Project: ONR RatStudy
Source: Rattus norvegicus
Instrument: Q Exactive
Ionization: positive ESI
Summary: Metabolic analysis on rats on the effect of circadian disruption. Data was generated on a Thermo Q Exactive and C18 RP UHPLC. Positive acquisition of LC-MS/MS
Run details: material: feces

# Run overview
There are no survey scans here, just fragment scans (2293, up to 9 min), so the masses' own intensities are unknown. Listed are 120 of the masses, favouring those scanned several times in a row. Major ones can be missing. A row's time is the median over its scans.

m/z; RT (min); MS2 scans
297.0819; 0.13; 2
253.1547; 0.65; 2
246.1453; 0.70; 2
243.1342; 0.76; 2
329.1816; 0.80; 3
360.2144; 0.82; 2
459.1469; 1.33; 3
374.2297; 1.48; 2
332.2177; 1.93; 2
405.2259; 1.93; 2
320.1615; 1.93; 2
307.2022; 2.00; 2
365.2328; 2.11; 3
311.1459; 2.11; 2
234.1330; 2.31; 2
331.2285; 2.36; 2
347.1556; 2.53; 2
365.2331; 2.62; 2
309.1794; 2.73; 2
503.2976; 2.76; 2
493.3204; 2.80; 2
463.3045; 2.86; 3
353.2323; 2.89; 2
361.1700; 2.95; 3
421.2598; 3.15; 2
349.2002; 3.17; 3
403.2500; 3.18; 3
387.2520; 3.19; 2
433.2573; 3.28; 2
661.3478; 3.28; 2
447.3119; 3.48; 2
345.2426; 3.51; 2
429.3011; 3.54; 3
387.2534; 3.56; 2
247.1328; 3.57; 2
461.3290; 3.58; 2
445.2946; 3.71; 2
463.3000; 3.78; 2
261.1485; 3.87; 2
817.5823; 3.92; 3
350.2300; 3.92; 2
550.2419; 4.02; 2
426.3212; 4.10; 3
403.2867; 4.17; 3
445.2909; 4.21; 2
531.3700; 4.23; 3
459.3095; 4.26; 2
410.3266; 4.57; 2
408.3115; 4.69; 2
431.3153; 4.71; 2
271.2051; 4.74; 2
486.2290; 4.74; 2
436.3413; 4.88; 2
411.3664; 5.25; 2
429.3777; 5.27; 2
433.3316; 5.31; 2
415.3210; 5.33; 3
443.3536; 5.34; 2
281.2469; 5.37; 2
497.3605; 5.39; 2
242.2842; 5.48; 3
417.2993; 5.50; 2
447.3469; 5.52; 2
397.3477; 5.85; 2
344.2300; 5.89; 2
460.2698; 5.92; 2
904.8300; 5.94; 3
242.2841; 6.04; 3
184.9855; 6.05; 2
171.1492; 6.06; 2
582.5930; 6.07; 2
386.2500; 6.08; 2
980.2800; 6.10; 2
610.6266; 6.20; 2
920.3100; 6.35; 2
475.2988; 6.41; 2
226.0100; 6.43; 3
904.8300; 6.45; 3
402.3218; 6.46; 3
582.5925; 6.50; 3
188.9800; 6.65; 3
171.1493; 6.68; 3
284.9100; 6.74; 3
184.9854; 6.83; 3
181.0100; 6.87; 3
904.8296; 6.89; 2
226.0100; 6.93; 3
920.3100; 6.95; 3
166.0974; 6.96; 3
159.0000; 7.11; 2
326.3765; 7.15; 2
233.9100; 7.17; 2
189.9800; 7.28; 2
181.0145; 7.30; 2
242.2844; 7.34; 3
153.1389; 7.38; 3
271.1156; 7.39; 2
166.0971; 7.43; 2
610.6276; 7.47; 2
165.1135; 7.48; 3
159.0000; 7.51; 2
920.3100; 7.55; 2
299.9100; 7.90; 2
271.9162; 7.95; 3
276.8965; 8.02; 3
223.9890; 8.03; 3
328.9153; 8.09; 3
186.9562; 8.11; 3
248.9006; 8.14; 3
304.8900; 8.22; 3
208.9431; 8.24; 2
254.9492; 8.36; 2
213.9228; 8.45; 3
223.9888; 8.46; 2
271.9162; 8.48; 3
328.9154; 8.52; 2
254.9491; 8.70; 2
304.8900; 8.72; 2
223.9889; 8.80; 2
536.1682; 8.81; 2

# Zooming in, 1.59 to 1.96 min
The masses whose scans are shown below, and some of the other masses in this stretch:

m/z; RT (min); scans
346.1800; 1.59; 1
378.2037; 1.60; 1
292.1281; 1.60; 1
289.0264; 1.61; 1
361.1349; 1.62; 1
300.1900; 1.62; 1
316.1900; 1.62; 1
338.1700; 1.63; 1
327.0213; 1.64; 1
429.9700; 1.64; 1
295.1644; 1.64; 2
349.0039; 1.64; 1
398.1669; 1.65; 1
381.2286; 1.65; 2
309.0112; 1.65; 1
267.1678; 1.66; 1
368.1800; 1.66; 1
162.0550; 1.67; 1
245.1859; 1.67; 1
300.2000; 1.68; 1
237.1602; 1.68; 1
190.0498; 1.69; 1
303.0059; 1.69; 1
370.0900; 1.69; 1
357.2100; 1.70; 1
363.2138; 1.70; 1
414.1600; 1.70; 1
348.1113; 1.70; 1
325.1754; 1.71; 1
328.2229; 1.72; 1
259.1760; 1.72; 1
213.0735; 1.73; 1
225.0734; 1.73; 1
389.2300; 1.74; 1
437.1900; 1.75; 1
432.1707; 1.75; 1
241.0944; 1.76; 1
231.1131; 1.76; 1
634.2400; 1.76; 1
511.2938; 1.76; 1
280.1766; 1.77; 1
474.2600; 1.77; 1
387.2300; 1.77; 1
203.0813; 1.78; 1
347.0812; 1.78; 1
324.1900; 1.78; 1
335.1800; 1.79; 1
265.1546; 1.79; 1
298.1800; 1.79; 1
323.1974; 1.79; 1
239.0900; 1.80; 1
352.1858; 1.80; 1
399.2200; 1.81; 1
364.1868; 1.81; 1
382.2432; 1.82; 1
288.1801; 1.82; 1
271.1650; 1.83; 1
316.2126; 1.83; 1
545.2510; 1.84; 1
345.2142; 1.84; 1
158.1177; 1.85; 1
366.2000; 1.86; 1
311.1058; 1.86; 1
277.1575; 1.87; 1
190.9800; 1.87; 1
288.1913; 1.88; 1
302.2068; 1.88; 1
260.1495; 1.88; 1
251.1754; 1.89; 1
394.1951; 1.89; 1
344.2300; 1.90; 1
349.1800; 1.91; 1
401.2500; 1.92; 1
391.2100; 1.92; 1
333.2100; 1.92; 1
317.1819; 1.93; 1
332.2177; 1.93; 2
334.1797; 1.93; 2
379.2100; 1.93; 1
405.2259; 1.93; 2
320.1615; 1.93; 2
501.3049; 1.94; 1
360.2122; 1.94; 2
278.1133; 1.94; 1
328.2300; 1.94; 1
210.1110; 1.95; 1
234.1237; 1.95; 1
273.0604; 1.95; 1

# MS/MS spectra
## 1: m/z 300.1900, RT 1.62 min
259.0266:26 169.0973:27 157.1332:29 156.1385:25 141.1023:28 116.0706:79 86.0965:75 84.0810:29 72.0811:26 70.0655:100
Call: Likely formula C14H25N3O4 ([M+H]+, ion C14H26N3O4+). Estimated probability 0.95. Class: Carboxylic acids and derivatives.
Possible structures for C14H25N3O4 [M+H]+ (probability):
50% Ala-Ile-Pro, CCC(C)C(NC(=O)C(C)N)C(=O)N1CCCC1C(=O)O
4% Ala-Leu-Pro, CC(C)CC(NC(=O)C(C)N)C(=O)N1CCCC1C(=O)O
3% Leu-Ala-Pro, CC(C)CC(N)C(=O)NC(C)C(=O)N1CCCC1C(=O)O
43% not listed
Peak formulas, by exact mass:
70.0655: C4H8N+
72.0811: C4H10N+
84.0810: C5H10N+
86.0965: C5H12N+
116.0706: C5H10NO2+
141.1023: C7H13N2O+
156.1385: C9H18NO+
157.1332: C8H17N2O+
169.0973: C8H13N2O2+

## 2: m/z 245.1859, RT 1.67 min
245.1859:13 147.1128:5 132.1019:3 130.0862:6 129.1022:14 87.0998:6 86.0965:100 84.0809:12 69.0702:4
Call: Formula C12H24N2O3, ion [M+H]+. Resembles Leucylleucine (CC(C)CC(N)C(=O)NC(CC(C)C)C(=O)O) but not peak for peak; possibly an isomer. The spectrum does not separate it from H-Leu-Ile-OH (CCC(C)C(NC(=O)C(N)CC(C)C)C(=O)O).
Peak formulas, by exact mass:
86.0965: C5H12N+
132.1019: C6H14NO2+
147.1128: C6H15N2O2+ (loss of C6H10O)
245.1859: C12H25N2O3+ (precursor)

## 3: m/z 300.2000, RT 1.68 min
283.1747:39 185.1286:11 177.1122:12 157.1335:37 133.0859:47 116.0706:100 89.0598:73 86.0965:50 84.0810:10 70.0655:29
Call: Ion formula C12H30NO7+; adduct and structure open. Estimated probability 0.99. Class: Organooxygen compounds.
Peak formulas, by exact mass:
89.0598: C4H9O2+
133.0859: C6H13O3+
283.1747: C12H27O7+ (loss of NH3)

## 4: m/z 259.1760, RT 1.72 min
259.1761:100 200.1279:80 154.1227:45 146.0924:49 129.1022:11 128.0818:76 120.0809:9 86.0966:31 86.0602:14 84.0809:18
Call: Likely formula C11H22N4O3 ([M+H]+, ion C11H23N4O3+). Estimated probability 0.98.
Peak formulas, by exact mass:
84.0809: C5H10N+
86.0602: C4H8NO+
86.0966: C5H12N+
120.0809: C8H10N+
128.0818: C5H10N3O+
129.1022: C6H13N2O+
146.0924: C5H12N3O2+
154.1227: C9H16NO+
200.1279: C10H18NO3+ (loss of CH5N3)
259.1761: C11H23N4O3+ (precursor)

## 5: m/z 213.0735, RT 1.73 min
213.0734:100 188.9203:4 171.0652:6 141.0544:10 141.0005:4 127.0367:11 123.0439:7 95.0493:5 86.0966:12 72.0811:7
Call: No annotation.

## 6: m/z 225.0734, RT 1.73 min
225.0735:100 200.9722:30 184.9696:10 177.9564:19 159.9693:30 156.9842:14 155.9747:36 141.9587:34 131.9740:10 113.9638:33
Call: No annotation.

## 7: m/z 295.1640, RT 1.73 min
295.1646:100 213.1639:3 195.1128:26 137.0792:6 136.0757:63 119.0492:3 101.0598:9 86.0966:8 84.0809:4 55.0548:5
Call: Likely formula C15H22N2O4 ([M+H]+, ion C15H23N2O4+). Estimated probability 0.97.
Possible structures for C15H22N2O4 [M+H]+ (probability):
15% H-Tyr-Ile-OH, CCC(C)C(NC(=O)C(N)Cc1ccc(O)cc1)C(=O)O
9% H-Tyr-Leu-OH, CC(C)CC(NC(=O)C(N)Cc1ccc(O)cc1)C(=O)O
76% not listed
Peak formulas, by exact mass:
55.0548: C4H7+
84.0809: C5H10N+
86.0966: C5H12N+
101.0598: C5H9O2+
119.0492: C8H7O+
136.0757: C8H10NO+
195.1128: C10H15N2O2+
295.1646: C15H23N2O4+ (precursor)

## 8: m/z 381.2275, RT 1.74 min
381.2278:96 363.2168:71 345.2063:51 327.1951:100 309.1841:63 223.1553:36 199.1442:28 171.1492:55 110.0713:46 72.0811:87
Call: Precursor loses H2O to 363.2168, 2 H2O to 345.2063, 3 H2O to 327.1951. Low-mass fragments fit 72.0811 C4H10N+. Candidate ion formulas, none certain: C22H29N4O2+ 0.37.

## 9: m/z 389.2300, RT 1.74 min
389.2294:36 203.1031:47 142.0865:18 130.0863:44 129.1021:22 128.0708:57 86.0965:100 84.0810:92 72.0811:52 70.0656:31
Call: Likely formula C18H32N2O7 ([M+H]+, ion C18H33N2O7+). Estimated probability 0.90.
Peak formulas, by exact mass:
70.0656: C4H8N+
72.0811: C4H10N+
84.0810: C5H10N+
86.0965: C5H12N+
128.0708: C6H10NO2+
129.1021: C6H13N2O+
130.0863: C6H12NO2+
142.0865: C7H12NO2+
203.1031: C8H15N2O4+
389.2294: C18H33N2O7+ (precursor)

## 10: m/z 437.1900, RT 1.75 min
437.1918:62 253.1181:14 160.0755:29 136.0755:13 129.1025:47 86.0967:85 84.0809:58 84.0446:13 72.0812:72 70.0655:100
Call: Low-mass fragments fit 86.0967 C5H12N+, 84.0809 C5H10N+, 84.0446 C4H6NO+, 72.0812 C4H10N+, 70.0655 C4H8N+.

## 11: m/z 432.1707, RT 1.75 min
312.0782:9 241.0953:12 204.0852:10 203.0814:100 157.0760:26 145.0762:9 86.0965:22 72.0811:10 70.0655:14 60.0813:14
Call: Low-mass fragments fit 157.0760 C10H9N2+, 86.0965 C5H12N+, 72.0811 C4H10N+, 70.0655 C4H8N+, 60.0813 C3H10N+. Candidate ion formulas, none certain: C20H26N5O4S+ 0.09.

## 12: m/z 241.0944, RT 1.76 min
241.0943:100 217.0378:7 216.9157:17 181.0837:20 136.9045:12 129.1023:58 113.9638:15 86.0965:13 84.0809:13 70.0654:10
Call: Low-mass fragments fit 86.0965 C5H12N+, 84.0809 C5H10N+, 70.0654 C4H8N+. Candidate ion formulas, none certain: C9H13N4O4+ 0.10.

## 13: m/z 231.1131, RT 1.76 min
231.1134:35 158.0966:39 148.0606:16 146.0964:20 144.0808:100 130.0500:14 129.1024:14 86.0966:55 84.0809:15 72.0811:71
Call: Likely formula C13H14N2O2 ([M+H]+, ion C13H15N2O2+). Estimated probability 0.91.
Possible structures for C13H14N2O2 [M+H]+ (probability):
15% CN1Cc2[nH]c3ccccc3c2CC1C(=O)O
6% Cc1cccc2c3c([nH]c12)CNC(C(=O)O)C3
5% Cc1ccc2[nH]c3c(c2c1)CC(C(=O)O)NC3
74% not listed
Peak formulas, by exact mass:
72.0811: C4H10N+
84.0809: C5H10N+
144.0808: C10H10N+ (loss of C3H5NO2)
146.0964: C10H12N+ (loss of C3H3NO2)
158.0966: C11H12N+ (loss of C2H3NO2)
231.1134: C13H15N2O2+ (precursor)

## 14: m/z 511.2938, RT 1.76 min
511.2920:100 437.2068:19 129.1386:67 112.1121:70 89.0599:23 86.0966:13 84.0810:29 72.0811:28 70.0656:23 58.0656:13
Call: Tentative composition C28H39N4O5+. Estimated probability 0.66.
Peak formulas, by exact mass:
58.0656: C3H8N+
70.0656: C4H8N+
72.0811: C4H10N+
84.0810: C5H10N+
86.0966: C5H12N+
112.1121: C7H14N+
129.1386: C7H17N2+
437.2068: C25H29N2O5+ (loss of C3H10N2)
511.2920: C28H39N4O5+ (precursor)

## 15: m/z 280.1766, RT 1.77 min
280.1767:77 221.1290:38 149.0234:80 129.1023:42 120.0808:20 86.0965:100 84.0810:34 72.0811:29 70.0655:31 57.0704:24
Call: Low-mass fragments fit 120.0808 C8H10N+, 86.0965 C5H12N+, 84.0810 C5H10N+, 72.0811 C4H10N+, 70.0655 C4H8N+, 57.0704 C4H9+.

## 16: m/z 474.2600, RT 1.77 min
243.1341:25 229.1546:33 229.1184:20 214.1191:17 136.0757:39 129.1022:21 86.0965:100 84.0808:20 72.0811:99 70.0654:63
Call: Low-mass fragments fit 86.0965 C5H12N+, 84.0808 C5H10N+, 72.0811 C4H10N+, 70.0654 C4H8N+. Candidate ion formulas, none certain: C25H36N3O6+ 0.10.

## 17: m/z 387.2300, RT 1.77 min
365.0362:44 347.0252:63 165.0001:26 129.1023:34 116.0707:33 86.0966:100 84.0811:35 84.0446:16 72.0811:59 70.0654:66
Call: Low-mass fragments fit 116.0707 C5H10NO2+, 86.0966 C5H12N+, 84.0811 C5H10N+, 84.0446 C4H6NO+, 72.0811 C4H10N+, 70.0654 C4H8N+.

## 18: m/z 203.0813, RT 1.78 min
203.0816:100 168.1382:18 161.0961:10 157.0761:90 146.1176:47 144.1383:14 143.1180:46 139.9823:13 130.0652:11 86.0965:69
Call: Likely formula C11H10N2O2 ([M+H]+, ion C11H11N2O2+). Much of the strong signal is not assigned to this ion.

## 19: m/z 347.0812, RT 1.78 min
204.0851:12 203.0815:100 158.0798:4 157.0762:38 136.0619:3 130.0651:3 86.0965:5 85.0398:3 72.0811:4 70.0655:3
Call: Candidate ion formulas, none certain: C15H15N4O4S+ 0.56. The first would be C15H14N4O4S as [M+H]+. Assuming C15H15N4O4S+: peaks explained: 203.0815 C11H11N2O2+, 157.0762 C10H9N2+.

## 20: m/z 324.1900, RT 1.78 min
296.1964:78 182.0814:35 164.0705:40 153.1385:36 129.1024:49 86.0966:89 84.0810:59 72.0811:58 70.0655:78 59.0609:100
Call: Likely formula C14H27N3O4 ([M+Na]+, ion C14H27N3NaO4+). This ion alone may not settle the call. Estimated probability 0.76.
Peak formulas, by exact mass:
59.0609: C2H7N2+
70.0655: C4H8N+
72.0811: C4H10N+
84.0810: C5H10N+
86.0966: C5H12N+
129.1024: C6H13N2O+
153.1385: C9H17N2+
164.0705: C9H10NO2+
182.0814: C9H12NO3+
296.1964: C13H27N3NaO3+ (loss of CO)

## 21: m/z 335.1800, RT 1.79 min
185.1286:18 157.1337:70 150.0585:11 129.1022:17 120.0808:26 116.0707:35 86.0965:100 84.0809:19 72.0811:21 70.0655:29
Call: Low-mass fragments fit 120.0808 C8H10N+, 116.0707 C5H10NO2+, 86.0965 C5H12N+, 84.0809 C5H10N+, 72.0811 C4H10N+, 70.0655 C4H8N+. Candidate ion formulas, none certain: C14H27N2O7+ 0.11.

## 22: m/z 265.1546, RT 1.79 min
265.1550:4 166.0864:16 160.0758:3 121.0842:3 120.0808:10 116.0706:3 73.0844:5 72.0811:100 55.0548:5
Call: C14H20N2O3, seen as [M+H]+. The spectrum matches Valylphenylalanine, CC(C)C(N)C(=O)NC(Cc1ccccc1)C(=O)O (MSI level 2).
Peak formulas, by exact mass:
55.0548: C4H7+
72.0811: C4H10N+ valine immonium
116.0706: C5H10NO2+
120.0808: C8H10N+ phenylalanine immonium
166.0864: C9H12NO2+ (loss of C5H9NO)
265.1550: C14H21N2O3+ (precursor)

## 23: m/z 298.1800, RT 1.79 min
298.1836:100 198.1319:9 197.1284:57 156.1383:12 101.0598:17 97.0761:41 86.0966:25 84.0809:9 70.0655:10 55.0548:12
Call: Low-mass fragments fit 97.0761 C5H9N2+, 86.0966 C5H12N+, 84.0809 C5H10N+, 70.0655 C4H8N+, 55.0548 C4H7+.

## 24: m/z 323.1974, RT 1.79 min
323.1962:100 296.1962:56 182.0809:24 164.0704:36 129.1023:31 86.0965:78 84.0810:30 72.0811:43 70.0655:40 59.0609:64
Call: Tentative composition C17H27N2O4+. A better scan would help confirm this. Estimated probability 0.71.
Peak formulas, by exact mass:
59.0609: C2H7N2+
70.0655: C4H8N+
72.0811: C4H10N+
84.0810: C5H10N+
86.0965: C5H12N+
129.1023: C6H13N2O+
164.0704: C9H10NO2+
182.0809: C9H12NO3+
323.1962: C17H27N2O4+ (precursor)

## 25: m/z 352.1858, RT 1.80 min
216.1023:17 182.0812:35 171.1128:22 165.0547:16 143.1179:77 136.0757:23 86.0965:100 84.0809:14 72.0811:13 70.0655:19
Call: Likely formula C17H25N3O5 ([M+H]+, ion C17H26N3O5+). Estimated probability 0.98.
Possible structures for C17H25N3O5 [M+H]+ (probability):
7% Gly-Leu-Tyr, CC(C)CC(NC(=O)CN)C(=O)NC(Cc1ccc(O)cc1)C(=O)O
6% Gly-Ile-Tyr, CCC(C)C(NC(=O)CN)C(=O)NC(Cc1ccc(O)cc1)C(=O)O
6% Ile-Gly-Tyr, CCC(C)C(N)C(=O)NCC(=O)NC(Cc1ccc(O)cc1)C(=O)O
5% Leu-Gly-Tyr, CC(C)CC(N)C(=O)NCC(=O)NC(Cc1ccc(O)cc1)C(=O)O
76% not listed
Peak formulas, by exact mass:
70.0655: C4H8N+
72.0811: C4H10N+
84.0809: C5H10N+
86.0965: C5H12N+
136.0757: C8H10NO+
143.1179: C7H15N2O+
165.0547: C9H9O3+
171.1128: C8H15N2O2+
182.0812: C9H12NO3+
216.1023: C13H14NO2+

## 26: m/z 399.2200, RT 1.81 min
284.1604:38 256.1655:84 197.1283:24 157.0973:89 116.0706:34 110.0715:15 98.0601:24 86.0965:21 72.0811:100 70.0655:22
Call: Low-mass fragments fit 116.0706 C5H10NO2+, 86.0965 C5H12N+, 72.0811 C4H10N+, 70.0655 C4H8N+.

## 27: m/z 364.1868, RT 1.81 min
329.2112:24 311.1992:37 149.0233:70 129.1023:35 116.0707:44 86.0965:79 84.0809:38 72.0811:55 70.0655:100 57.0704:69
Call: Tentatively Thr-Pro-Phe, CC(O)C(N)C(=O)N1CCCC1C(=O)NC(Cc1ccccc1)C(=O)O or a related isomer (C18H25N3O5, [M+H]+). A better scan would help confirm this. Estimated probability 0.52.
Peak formulas, by exact mass:
57.0704: C4H9+
70.0655: C4H8N+
72.0811: C4H10N+
84.0809: C5H10N+
86.0965: C5H12N+
116.0707: C5H10NO2+
129.1023: C6H13N2O+
149.0233: C8H5O3+

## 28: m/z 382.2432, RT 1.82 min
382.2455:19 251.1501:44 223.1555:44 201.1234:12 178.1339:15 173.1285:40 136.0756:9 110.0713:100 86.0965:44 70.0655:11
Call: Tentatively CCC(C)C(NC(=O)C(Cc1cnc[nH]1)NC(=O)C(N)CC(C)C)C(=O)O or a related isomer (C18H31N5O4, [M+H]+). Estimated probability 0.52.
Peak formulas, by exact mass:
70.0655: C4H8N+
86.0965: C5H12N+
110.0713: C5H8N3+
136.0756: C8H10NO+
173.1285: C8H17N2O2+
178.1339: C10H16N3+
201.1234: C9H17N2O3+
223.1555: C11H19N4O+
251.1501: C12H19N4O2+
382.2455: C18H32N5O4+ (precursor)

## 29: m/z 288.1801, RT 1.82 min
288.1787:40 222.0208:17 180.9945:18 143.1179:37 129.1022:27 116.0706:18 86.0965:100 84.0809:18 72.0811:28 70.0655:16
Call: Likely formula C14H25NO5 ([M+H]+, ion C14H26NO5+). A better scan would help confirm this. Estimated probability 0.82.
Peak formulas, by exact mass:
70.0655: C4H8N+
72.0811: C4H10N+
84.0809: C5H10N+
86.0965: C5H12N+
116.0706: C5H10NO2+
288.1787: C14H26NO5+ (precursor)

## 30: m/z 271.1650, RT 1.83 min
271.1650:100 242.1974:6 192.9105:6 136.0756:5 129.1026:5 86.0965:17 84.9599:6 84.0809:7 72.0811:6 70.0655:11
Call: Tentative composition C13H23N2O4+. This ion alone may not settle the call. Estimated probability 0.64.
Peak formulas, by exact mass:
70.0655: C4H8N+
72.0811: C4H10N+
84.0809: C5H10N+
86.0965: C5H12N+
129.1026: C6H13N2O+
136.0756: C8H10NO+
271.1650: C13H23N2O4+ (precursor)

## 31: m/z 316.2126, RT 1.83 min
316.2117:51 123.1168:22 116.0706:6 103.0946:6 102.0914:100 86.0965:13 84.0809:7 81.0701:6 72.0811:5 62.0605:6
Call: Likely formula C16H29NO5 ([M+H]+, ion C16H30NO5+). Estimated probability 0.95. Class: Fatty Acyls.
Possible structures for C16H29NO5 [M+H]+ (probability):
10% COC(=O)CCC(=O)OCCN1C(C)(C)CC(O)CC1(C)C
4% CC1(C)CC(OC(=O)CCCC(=O)O)CC(C)(C)N1CCO (in silico)
4% COC(=O)CCC(=O)OC1CC(C)(C)N(CCO)C(C)(C)C1 (in silico)
82% not listed
Peak formulas, by exact mass:
62.0605: C2H8NO+
72.0811: C4H10N+
81.0701: C6H9+
84.0809: C5H10N+
86.0965: C5H12N+
102.0914: C5H12NO+
116.0706: C5H10NO2+
123.1168: C9H15+
316.2117: C16H30NO5+ (precursor)

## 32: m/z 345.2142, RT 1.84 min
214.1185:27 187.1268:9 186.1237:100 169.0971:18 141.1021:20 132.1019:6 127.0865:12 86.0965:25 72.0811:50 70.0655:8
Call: Likely formula C15H28N4O5 ([M+H]+, ion C15H29N4O5+). A better scan would help confirm this. Estimated probability 0.85.
Possible structures for C15H28N4O5 [M+H]+ (probability):
15% Val-Asn-Ile, CCC(C)C(NC(=O)C(CC(N)=O)NC(=O)C(N)C(C)C)C(=O)O
4% Val-Asn-Leu, CC(C)CC(NC(=O)C(CC(N)=O)NC(=O)C(N)C(C)C)C(=O)O
81% not listed
Peak formulas, by exact mass:
70.0655: C4H8N+
72.0811: C4H10N+
86.0965: C5H12N+
127.0865: C6H11N2O+
132.1019: C6H14NO2+
141.1021: C7H13N2O+
169.0971: C8H13N2O2+
186.1237: C8H16N3O2+
214.1185: C9H16N3O3+

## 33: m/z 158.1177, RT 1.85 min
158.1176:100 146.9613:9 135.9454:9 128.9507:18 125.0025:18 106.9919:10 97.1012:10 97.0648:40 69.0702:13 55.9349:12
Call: Ion formula C8H16NO2+; adduct and structure open.

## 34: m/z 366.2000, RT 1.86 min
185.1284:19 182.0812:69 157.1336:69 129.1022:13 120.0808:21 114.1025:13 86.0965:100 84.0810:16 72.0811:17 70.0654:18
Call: Likely formula C18H27N3O5 ([M+H]+, ion C18H28N3O5+). Estimated probability 0.95. Class: Polypeptides.
Possible structures for C18H27N3O5 [M+H]+ (probability):
17% Ile-Ala-Tyr, CCC(C)C(N)C(=O)NC(C)C(=O)NC(Cc1ccc(O)cc1)C(=O)O
10% Ala-Ile-Tyr, CCC(C)C(NC(=O)C(C)N)C(=O)NC(Cc1ccc(O)cc1)C(=O)O
6% Leu-Ala-Tyr, CC(C)CC(N)C(=O)NC(C)C(=O)NC(Cc1ccc(O)cc1)C(=O)O
67% not listed
Peak formulas, by exact mass:
70.0654: C4H8N+
72.0811: C4H10N+
84.0810: C5H10N+
86.0965: C5H12N+
114.1025: C5H12N3+
120.0808: C8H10N+
129.1022: C6H13N2O+
157.1336: C8H17N2O+
182.0812: C9H12NO3+
185.1284: C9H17N2O2+

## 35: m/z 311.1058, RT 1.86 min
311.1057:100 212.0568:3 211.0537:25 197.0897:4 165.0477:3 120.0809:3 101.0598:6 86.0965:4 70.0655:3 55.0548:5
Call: Precursor loses C6H10O4 to 165.0477. Low-mass fragments fit 120.0809 C8H10N+, 86.0965 C5H12N+, 70.0655 C4H8N+, 55.0548 C4H7+.

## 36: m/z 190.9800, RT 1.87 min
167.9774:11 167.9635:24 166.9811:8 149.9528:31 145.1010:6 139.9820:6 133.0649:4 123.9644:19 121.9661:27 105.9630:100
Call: Reads as inorganic or metal-containing ion. Estimated probability 0.80.

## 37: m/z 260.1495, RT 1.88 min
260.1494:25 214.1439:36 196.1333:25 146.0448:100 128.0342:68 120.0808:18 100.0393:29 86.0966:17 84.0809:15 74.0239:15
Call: Likely formula C12H21NO5 ([M+H]+, ion C12H22NO5+). Estimated probability 0.84. Class: Carboxylic acids and derivatives.
Peak formulas, by exact mass:
74.0239: C2H4NO2+
84.0809: C5H10N+
86.0966: C5H12N+
100.0393: C4H6NO2+
120.0808: C8H10N+
128.0342: C5H6NO3+
146.0448: C5H8NO4+
196.1333: C11H18NO2+ (loss of CH2O2 + H2O)
214.1439: C11H20NO3+ (loss of CH2O2)
260.1494: C12H22NO5+ (precursor)

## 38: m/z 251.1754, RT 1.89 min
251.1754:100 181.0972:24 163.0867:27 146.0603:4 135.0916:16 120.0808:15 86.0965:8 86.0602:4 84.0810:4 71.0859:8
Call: Likely formula C14H22N2O2 ([M+H]+, ion C14H23N2O2+). Estimated probability 0.84.
Peak formulas, by exact mass:
71.0859: C5H11+
84.0810: C5H10N+
86.0602: C4H8NO+
86.0965: C5H12N+
120.0808: C8H10N+
135.0916: C8H11N2+
163.0867: C9H11N2O+ (loss of C5H12O)
181.0972: C9H13N2O2+ (loss of C5H10)
251.1754: C14H23N2O2+ (precursor)

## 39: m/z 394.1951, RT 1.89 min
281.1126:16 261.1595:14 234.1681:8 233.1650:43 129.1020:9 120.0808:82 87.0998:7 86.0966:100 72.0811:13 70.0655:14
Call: Tentatively Ile-Phe-Asp, CCC(C)C(N)C(=O)NC(Cc1ccccc1)C(=O)NC(CC(=O)O)C(=O)O or a related isomer (C19H27N3O6, [M+H]+). Estimated probability 0.51.
Peak formulas, by exact mass:
70.0655: C4H8N+
72.0811: C4H10N+
86.0966: C5H12N+
120.0808: C8H10N+
129.1020: C6H13N2O+
233.1650: C14H21N2O+
261.1595: C15H21N2O2+
281.1126: C13H17N2O5+

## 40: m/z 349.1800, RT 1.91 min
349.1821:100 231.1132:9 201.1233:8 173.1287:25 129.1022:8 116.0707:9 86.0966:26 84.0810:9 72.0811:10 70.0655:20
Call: Low-mass fragments fit 116.0707 C5H10NO2+, 86.0966 C5H12N+, 84.0810 C5H10N+, 72.0811 C4H10N+, 70.0655 C4H8N+.

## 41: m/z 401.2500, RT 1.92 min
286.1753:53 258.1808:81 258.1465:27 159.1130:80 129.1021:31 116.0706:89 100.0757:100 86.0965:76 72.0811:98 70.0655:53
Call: Low-mass fragments fit 116.0706 C5H10NO2+, 86.0965 C5H12N+, 72.0811 C4H10N+, 70.0655 C4H8N+.

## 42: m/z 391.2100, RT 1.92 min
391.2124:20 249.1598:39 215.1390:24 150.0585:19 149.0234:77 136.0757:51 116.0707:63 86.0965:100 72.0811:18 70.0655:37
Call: Low-mass fragments fit 116.0707 C5H10NO2+, 86.0965 C5H12N+, 72.0811 C4H10N+, 70.0655 C4H8N+.

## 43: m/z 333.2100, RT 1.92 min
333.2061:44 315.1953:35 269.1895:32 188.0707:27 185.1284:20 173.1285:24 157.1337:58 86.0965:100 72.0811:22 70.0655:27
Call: Low-mass fragments fit 86.0965 C5H12N+, 72.0811 C4H10N+, 70.0655 C4H8N+.

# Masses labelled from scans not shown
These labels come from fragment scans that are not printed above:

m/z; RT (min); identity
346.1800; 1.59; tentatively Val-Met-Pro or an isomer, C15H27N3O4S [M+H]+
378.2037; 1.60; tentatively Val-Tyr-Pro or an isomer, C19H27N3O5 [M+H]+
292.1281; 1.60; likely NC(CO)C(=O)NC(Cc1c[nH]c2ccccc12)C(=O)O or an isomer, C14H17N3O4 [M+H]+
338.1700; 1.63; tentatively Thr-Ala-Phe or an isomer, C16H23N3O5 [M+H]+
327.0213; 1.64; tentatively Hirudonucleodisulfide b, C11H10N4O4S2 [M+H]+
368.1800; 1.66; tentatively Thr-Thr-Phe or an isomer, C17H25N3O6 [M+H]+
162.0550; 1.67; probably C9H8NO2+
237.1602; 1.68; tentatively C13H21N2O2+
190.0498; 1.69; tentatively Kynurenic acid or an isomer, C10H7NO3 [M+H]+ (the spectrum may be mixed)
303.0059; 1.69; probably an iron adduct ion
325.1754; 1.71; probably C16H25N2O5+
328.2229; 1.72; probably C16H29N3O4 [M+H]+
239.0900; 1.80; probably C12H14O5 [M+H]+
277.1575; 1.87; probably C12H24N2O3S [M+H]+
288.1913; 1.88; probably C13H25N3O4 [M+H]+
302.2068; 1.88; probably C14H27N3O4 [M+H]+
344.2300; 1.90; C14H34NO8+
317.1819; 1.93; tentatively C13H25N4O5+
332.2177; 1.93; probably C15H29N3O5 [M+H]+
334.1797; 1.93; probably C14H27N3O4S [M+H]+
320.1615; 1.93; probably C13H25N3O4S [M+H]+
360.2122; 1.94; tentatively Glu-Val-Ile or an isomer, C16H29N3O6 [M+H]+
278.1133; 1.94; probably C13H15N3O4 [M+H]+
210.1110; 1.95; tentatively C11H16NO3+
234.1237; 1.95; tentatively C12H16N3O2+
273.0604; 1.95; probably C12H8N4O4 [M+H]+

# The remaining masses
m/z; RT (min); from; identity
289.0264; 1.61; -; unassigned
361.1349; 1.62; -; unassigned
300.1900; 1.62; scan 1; probably C14H25N3O4 [M+H]+
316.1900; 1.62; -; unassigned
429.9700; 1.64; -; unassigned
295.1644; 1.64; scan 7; probably C15H22N2O4 [M+H]+
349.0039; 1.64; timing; probably [M+Na]+ of the molecule that gives 327.0213 (tentatively Hirudonucleodisulfide b)
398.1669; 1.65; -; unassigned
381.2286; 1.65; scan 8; unassigned
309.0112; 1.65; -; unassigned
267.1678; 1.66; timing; probably [M+Na]+ of the molecule that gives 245.1859 (tentatively Leucylleucine or an isomer)
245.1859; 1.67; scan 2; tentatively Leucylleucine or an isomer, C12H24N2O3 [M+H]+
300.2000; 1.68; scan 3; C12H30NO7+
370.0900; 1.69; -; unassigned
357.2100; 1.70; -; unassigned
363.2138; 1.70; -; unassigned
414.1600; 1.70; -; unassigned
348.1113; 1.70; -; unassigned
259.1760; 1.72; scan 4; probably C11H22N4O3 [M+H]+
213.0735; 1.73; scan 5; unassigned
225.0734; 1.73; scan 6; unassigned
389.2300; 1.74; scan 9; probably C18H32N2O7 [M+H]+
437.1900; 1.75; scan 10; unassigned
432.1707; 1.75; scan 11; unassigned
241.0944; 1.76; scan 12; unassigned
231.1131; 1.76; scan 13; probably C13H14N2O2 [M+H]+
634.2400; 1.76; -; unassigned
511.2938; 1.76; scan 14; tentatively C28H39N4O5+
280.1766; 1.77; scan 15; unassigned
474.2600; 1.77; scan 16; unassigned
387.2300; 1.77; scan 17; unassigned
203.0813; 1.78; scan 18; probably C11H10N2O2 [M+H]+ (the spectrum may be mixed)
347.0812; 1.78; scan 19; unassigned
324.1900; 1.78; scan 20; probably C14H27N3O4 [M+Na]+
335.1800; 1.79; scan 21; unassigned
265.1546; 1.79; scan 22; putatively Valylphenylalanine, C14H20N2O3 [M+H]+
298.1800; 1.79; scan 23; unassigned
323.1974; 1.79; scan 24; tentatively C17H27N2O4+
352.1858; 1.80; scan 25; probably C17H25N3O5 [M+H]+
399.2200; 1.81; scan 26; unassigned
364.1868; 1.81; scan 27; tentatively Thr-Pro-Phe or an isomer, C18H25N3O5 [M+H]+
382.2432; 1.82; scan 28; tentatively CCC(C)C(NC(=O)C(Cc1cnc[nH]1)NC(=O)C(N)CC(C)C)C(=O)O or an isomer, C18H31N5O4 [M+H]+
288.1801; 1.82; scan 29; probably C14H25NO5 [M+H]+
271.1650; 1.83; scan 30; tentatively C13H23N2O4+
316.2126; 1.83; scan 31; probably C16H29NO5 [M+H]+
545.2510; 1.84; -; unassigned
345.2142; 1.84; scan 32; probably C15H28N4O5 [M+H]+
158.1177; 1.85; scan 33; probably C8H16NO2+
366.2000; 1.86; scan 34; probably C18H27N3O5 [M+H]+
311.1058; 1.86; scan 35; unassigned
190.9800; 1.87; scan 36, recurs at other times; probably an inorganic or metal-containing ion (perhaps background, or a peak's tail)
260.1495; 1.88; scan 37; probably C12H21NO5 [M+H]+
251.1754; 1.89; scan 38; probably C14H22N2O2 [M+H]+
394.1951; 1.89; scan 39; tentatively Ile-Phe-Asp or an isomer, C19H27N3O6 [M+H]+
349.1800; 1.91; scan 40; unassigned
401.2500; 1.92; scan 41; unassigned
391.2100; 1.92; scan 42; unassigned
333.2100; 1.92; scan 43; unassigned
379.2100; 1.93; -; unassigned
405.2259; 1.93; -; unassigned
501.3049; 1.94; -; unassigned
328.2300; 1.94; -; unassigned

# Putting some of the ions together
- At 1.64 min, 2 masses probably come from one molecule, tentatively Hirudonucleodisulfide b (C11H10N4O4S2): 327.0213 [M+H]+ and 349.0039 [M+Na]+.
- At 1.67 min, 2 masses probably come from one molecule, tentatively Leucylleucine or an isomer (C12H24N2O3): 245.1859 [M+H]+ and 267.1678 [M+Na]+.